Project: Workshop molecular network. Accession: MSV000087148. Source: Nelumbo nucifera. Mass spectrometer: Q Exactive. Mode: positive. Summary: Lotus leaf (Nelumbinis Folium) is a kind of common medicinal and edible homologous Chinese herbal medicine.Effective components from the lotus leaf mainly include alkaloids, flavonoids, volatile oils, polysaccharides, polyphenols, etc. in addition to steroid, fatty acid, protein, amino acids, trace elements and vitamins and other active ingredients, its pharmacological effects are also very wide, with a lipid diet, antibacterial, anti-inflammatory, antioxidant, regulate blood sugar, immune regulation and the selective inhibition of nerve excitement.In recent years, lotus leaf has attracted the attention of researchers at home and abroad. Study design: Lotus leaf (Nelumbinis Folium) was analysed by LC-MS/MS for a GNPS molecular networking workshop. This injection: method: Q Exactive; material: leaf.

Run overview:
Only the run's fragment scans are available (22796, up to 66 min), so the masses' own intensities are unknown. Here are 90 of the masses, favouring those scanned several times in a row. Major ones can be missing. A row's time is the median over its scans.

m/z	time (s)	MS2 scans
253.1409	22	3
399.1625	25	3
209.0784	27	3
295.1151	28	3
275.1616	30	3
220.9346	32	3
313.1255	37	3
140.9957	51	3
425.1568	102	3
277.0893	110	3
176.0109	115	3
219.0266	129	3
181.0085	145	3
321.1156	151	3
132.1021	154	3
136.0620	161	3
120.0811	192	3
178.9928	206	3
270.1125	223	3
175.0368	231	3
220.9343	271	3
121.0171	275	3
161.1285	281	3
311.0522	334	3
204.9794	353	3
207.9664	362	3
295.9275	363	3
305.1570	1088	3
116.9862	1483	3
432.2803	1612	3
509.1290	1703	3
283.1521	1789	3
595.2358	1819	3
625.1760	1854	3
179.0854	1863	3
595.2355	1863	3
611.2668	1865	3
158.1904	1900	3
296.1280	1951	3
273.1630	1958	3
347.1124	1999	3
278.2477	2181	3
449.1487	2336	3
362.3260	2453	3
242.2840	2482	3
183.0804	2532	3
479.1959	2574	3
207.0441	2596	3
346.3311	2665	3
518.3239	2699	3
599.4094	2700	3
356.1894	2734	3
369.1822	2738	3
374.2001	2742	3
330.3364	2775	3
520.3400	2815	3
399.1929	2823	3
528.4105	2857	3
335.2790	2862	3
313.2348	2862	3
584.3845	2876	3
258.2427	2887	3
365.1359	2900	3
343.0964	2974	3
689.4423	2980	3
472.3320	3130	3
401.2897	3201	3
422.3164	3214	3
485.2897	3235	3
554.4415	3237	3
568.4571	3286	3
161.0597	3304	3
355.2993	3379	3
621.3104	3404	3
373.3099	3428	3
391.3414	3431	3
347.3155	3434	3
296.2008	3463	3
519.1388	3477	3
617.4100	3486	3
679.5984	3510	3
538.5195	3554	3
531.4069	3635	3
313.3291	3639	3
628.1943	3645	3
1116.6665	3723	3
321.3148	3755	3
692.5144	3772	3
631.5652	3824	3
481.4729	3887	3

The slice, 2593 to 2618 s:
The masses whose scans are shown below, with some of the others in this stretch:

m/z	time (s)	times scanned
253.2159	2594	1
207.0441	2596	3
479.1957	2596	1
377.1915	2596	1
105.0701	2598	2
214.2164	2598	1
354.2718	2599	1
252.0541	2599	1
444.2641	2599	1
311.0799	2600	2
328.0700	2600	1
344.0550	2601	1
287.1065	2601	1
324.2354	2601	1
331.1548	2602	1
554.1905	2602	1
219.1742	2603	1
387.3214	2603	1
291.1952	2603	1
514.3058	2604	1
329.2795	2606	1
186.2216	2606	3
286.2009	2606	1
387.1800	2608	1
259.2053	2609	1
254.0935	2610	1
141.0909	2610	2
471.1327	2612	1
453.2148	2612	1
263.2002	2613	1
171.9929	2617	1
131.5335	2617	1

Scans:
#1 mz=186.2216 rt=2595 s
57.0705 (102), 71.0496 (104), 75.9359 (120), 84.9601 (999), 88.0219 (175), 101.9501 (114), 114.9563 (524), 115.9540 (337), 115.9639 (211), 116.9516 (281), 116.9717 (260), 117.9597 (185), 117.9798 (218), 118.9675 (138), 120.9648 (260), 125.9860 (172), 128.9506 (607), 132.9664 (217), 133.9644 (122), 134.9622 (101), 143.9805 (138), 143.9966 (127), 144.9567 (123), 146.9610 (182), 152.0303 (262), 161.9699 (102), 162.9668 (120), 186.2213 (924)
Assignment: Likely inorganic or metal-containing ion.

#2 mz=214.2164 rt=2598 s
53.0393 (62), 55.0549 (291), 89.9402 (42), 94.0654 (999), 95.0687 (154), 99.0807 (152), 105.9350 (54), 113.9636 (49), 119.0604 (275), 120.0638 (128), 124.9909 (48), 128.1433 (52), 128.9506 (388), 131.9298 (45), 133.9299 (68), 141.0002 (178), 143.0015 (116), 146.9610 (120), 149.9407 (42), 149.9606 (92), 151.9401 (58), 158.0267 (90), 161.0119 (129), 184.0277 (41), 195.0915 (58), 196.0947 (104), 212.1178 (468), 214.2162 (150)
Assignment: Ion formula probably C13H28NO+.

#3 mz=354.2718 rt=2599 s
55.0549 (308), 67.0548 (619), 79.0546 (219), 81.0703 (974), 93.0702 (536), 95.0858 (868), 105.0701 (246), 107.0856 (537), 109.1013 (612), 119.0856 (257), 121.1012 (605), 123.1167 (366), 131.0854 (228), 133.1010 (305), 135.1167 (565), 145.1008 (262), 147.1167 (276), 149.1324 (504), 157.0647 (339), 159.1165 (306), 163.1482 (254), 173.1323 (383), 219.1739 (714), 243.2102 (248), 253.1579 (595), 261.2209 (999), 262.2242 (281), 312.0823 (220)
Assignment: By mass alone: 149.1324 C11H17+, 147.1167 C11H15+, 135.1167 C10H15+, 133.1010 C10H13+, 131.0854 C10H11+, 123.1167 C9H15+, 121.1012 C9H13+, 119.0856 C9H11+, 109.1013 C8H13+, 107.0856 C8H11+, 105.0701 C8H9+, 95.0858 C7H11+, 93.0702 C7H9+, 81.0703 C6H9+, 79.0546 C6H7+. No confident formula. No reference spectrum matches.

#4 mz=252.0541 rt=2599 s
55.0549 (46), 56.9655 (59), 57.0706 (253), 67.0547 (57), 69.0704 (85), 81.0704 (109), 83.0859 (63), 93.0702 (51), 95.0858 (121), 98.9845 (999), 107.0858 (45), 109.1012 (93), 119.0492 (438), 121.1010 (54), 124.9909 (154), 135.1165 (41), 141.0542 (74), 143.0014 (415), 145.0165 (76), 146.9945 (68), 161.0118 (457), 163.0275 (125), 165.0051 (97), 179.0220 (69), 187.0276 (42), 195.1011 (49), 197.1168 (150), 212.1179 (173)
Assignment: By mass alone: 95.0858 C7H11+, 93.0702 C7H9+, 83.0859 C6H11+, 81.0704 C6H9+, 69.0704 C5H9+, 67.0547 C5H7+. No confident formula. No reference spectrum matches.

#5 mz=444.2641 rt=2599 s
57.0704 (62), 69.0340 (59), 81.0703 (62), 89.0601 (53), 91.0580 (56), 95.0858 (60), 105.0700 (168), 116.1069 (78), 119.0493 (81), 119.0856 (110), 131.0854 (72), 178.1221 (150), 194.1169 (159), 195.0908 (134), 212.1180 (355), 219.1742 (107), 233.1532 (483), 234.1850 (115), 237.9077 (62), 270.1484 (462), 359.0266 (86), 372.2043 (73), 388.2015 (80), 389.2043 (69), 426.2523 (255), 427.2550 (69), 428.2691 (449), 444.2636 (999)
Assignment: Losses from the precursor: C4H8 to 388.2015. Tentative formulas, best first: C28H34N3O2+, score 0.84. If right, neutral C28H33N3O2, [M+H]+. Under C28H34N3O2+: assigned ions: 388.2015 C24H26N3O2+, 270.1484 C17H20NO2+, 234.1850 C15H24NO+, 233.1532 C15H21O2+, 219.1742 C15H23O+, 212.1180 C13H14N3+, 194.1169 C11H16NO2+, 178.1221 C11H16NO+, 131.0854 C10H11+, 119.0856 C9H11+, 119.0493 C8H7O+, 116.1069 C6H14NO+, 105.0700 C8H9+, 95.0858 C7H11+, 81.0703 C6H9+, 69.0340 C4H5O+, 57.0704 C4H9+. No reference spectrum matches.

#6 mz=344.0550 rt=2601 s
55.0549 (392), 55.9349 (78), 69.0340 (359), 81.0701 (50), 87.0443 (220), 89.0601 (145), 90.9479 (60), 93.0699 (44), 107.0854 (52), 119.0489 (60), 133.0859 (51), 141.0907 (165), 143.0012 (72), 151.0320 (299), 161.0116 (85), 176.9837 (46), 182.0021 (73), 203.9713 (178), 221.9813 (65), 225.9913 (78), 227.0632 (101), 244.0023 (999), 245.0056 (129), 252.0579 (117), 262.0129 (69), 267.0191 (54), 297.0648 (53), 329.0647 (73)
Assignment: By mass alone: 141.0907 C8H13O2+, 133.0859 C6H13O3+, 119.0489 C8H7O+, 107.0854 C8H11+, 89.0601 C4H9O2+, 87.0443 C4H7O2+, 81.0701 C6H9+, 69.0340 C4H5O+. No confident formula. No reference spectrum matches.

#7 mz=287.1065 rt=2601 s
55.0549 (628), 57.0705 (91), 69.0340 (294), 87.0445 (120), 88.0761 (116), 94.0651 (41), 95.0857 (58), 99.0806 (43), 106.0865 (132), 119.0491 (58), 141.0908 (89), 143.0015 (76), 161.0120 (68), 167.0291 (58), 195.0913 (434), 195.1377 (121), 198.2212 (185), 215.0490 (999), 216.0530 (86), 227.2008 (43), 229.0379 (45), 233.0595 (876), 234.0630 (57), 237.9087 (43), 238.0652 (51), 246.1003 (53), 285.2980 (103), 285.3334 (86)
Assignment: By mass alone: 141.0908 C8H13O2+, 106.0865 C4H12NO2+, 95.0857 C7H11+, 88.0761 C4H10NO+, 87.0445 C4H7O2+, 69.0340 C4H5O+. No confident formula. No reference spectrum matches.

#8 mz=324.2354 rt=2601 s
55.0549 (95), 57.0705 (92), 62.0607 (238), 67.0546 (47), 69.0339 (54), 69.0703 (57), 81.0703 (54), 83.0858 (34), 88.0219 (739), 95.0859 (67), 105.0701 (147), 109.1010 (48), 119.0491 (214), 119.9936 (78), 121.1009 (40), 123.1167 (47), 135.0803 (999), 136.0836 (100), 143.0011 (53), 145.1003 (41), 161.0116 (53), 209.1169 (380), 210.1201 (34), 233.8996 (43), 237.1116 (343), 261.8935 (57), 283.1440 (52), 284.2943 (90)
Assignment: By mass alone: 135.0803 C9H11O+, 105.0701 C8H9+, 95.0859 C7H11+, 81.0703 C6H9+, 69.0703 C5H9+, 69.0339 C4H5O+. No confident formula. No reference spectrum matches.

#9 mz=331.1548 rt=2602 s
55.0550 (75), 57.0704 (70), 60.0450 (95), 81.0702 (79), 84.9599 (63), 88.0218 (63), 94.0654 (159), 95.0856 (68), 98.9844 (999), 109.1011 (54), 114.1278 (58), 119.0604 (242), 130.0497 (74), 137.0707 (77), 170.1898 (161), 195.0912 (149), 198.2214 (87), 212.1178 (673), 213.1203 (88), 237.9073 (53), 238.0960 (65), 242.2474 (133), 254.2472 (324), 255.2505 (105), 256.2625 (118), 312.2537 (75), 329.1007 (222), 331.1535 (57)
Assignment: By mass alone: 137.0707 C7H9N2O+, 130.0497 C5H8NO3+, 119.0604 C7H7N2+, 114.1278 C7H16N+, 109.1011 C8H13+, 95.0856 C7H11+, 94.0654 C6H8N+, 81.0702 C6H9+, 57.0704 C4H9+. No confident formula. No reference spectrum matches.

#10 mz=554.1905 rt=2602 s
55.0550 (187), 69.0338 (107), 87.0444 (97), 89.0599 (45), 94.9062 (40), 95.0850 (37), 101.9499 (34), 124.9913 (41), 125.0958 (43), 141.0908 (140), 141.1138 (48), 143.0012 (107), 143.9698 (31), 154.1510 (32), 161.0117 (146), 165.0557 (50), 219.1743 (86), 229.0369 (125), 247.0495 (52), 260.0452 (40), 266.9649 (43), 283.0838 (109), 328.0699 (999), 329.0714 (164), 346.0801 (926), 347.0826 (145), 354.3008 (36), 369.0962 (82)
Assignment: By mass alone: 141.0908 C8H13O2+, 87.0444 C4H7O2+, 69.0338 C4H5O+. No confident formula. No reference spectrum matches.

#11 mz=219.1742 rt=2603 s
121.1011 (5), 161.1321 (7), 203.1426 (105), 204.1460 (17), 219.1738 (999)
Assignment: Ion formula C15H23O+; adduct and structure open. May be an in-source fragment.
Assigned peaks: 121.1011 = C9H13+; 161.1321 = C12H17+; 203.1426 = C14H19O+; 219.1738 = precursor

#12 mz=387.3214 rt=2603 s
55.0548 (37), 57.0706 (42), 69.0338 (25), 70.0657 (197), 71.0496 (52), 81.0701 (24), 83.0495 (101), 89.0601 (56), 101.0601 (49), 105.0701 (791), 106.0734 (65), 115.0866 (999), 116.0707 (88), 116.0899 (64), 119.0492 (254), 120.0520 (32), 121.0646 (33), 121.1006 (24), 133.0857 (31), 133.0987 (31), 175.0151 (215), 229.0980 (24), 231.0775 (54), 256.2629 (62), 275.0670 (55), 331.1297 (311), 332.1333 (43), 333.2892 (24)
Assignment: C21H43N2O4+; most likely C21H42N2O4 as [M+H]+. No structure assigned. Class: Carboxylic acids and derivatives.
Assigned peaks: 57.0706 = C4H9+; 70.0657 = C4H8N+; 71.0496 = C4H7O+; 83.0495 = C5H7O+; 101.0601 = C5H9O2+; 105.0701 = C8H9+; 115.0866 = C5H11N2O+; 116.0707 = C5H10NO2+; 119.0492 = C8H7O+; 256.2629 = C16H34NO+

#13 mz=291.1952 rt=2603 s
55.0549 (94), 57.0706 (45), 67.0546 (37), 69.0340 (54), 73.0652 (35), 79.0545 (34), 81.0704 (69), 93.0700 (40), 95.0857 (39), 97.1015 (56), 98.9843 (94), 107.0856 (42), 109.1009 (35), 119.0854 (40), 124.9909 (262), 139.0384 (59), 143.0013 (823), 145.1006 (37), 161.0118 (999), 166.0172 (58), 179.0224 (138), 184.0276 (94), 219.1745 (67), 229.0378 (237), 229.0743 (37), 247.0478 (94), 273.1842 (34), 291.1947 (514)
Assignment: Ion formula probably C18H27O3+. Some main peaks are unassigned, so the spectrum may be mixed.

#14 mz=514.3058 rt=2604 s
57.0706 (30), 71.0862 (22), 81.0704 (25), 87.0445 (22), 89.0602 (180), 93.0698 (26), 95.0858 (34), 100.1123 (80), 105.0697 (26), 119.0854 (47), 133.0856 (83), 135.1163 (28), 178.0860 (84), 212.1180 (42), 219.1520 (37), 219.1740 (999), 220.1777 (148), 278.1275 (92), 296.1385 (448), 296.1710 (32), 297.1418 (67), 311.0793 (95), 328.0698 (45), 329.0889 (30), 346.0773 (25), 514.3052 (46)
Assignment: By mass alone: 133.0856 C6H13O3+, 100.1123 C6H14N+, 89.0602 C4H9O2+. No confident formula. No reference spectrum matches.

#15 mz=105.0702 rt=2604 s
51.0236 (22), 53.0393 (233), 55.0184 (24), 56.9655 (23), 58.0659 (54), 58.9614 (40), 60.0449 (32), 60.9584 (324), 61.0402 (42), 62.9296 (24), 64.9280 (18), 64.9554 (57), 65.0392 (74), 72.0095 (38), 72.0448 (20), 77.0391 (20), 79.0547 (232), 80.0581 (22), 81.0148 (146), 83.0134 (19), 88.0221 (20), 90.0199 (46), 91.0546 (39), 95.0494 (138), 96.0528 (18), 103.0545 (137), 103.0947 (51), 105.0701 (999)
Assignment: Ion formula C8H9+; adduct and structure open. May be an in-source fragment.

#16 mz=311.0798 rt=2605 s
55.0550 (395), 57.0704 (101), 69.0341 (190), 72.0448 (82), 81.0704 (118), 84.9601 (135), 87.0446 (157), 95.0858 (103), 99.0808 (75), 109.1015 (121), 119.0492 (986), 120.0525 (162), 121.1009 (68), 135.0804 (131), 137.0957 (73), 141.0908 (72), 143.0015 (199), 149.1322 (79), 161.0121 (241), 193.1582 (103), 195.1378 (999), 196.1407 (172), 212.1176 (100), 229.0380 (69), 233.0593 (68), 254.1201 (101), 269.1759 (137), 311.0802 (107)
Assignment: By mass alone: 141.0908 C8H13O2+, 137.0957 C9H13O+, 135.0804 C9H11O+, 121.1009 C9H13+, 109.1015 C8H13+, 99.0808 C6H11O+, 95.0858 C7H11+, 87.0446 C4H7O2+, 81.0704 C6H9+, 72.0448 C3H6NO+, 57.0704 C4H9+. No confident formula. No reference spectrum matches.

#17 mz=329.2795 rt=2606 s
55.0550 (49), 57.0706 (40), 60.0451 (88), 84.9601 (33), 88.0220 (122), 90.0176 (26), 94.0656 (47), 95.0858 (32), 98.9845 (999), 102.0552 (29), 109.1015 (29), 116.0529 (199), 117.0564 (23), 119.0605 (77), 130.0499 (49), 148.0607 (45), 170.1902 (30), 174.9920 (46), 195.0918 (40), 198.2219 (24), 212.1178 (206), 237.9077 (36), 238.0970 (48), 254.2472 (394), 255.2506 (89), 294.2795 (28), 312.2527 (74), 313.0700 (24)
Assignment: Losses from the precursor: C2H5NO2 to 254.2472. By mass alone: 119.0605 C7H7N2+. No confident formula. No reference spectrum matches.

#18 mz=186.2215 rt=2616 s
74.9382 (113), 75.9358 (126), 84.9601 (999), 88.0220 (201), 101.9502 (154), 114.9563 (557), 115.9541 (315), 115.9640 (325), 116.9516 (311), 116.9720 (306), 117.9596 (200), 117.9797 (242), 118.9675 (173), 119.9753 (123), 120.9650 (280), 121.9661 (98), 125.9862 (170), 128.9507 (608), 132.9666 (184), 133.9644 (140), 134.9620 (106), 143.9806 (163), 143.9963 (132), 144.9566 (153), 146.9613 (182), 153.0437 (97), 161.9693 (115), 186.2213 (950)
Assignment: Likely inorganic or metal-containing ion.

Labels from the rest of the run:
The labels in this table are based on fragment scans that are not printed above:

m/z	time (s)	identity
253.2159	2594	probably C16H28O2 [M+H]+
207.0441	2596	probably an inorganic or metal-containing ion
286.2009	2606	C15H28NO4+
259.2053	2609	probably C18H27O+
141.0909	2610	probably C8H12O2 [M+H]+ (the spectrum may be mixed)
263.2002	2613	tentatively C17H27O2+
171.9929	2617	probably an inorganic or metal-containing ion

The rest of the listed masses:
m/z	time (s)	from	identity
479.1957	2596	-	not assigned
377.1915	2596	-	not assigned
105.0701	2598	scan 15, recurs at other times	probably C8H9+ (perhaps background, or a peak's tail)
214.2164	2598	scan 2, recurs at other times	tentatively C13H28NO+ (perhaps background, or a peak's tail)
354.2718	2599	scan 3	not assigned
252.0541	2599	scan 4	not assigned
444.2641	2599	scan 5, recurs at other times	not assigned (perhaps background, or a peak's tail)
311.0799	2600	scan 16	not assigned
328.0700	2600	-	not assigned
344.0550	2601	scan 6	not assigned
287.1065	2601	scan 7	not assigned
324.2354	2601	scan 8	not assigned
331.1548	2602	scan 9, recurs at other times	not assigned (perhaps background, or a peak's tail)
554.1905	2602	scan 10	not assigned
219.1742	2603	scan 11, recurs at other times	C15H23O+ (perhaps background, or a peak's tail)
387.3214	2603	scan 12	probably C21H42N2O4 [M+H]+
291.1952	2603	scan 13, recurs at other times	tentatively C18H27O3+ (the spectrum may be mixed) (perhaps background, or a peak's tail)
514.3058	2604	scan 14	not assigned
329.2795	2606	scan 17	not assigned
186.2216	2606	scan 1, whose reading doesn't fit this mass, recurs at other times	not assigned (perhaps background, or a peak's tail)
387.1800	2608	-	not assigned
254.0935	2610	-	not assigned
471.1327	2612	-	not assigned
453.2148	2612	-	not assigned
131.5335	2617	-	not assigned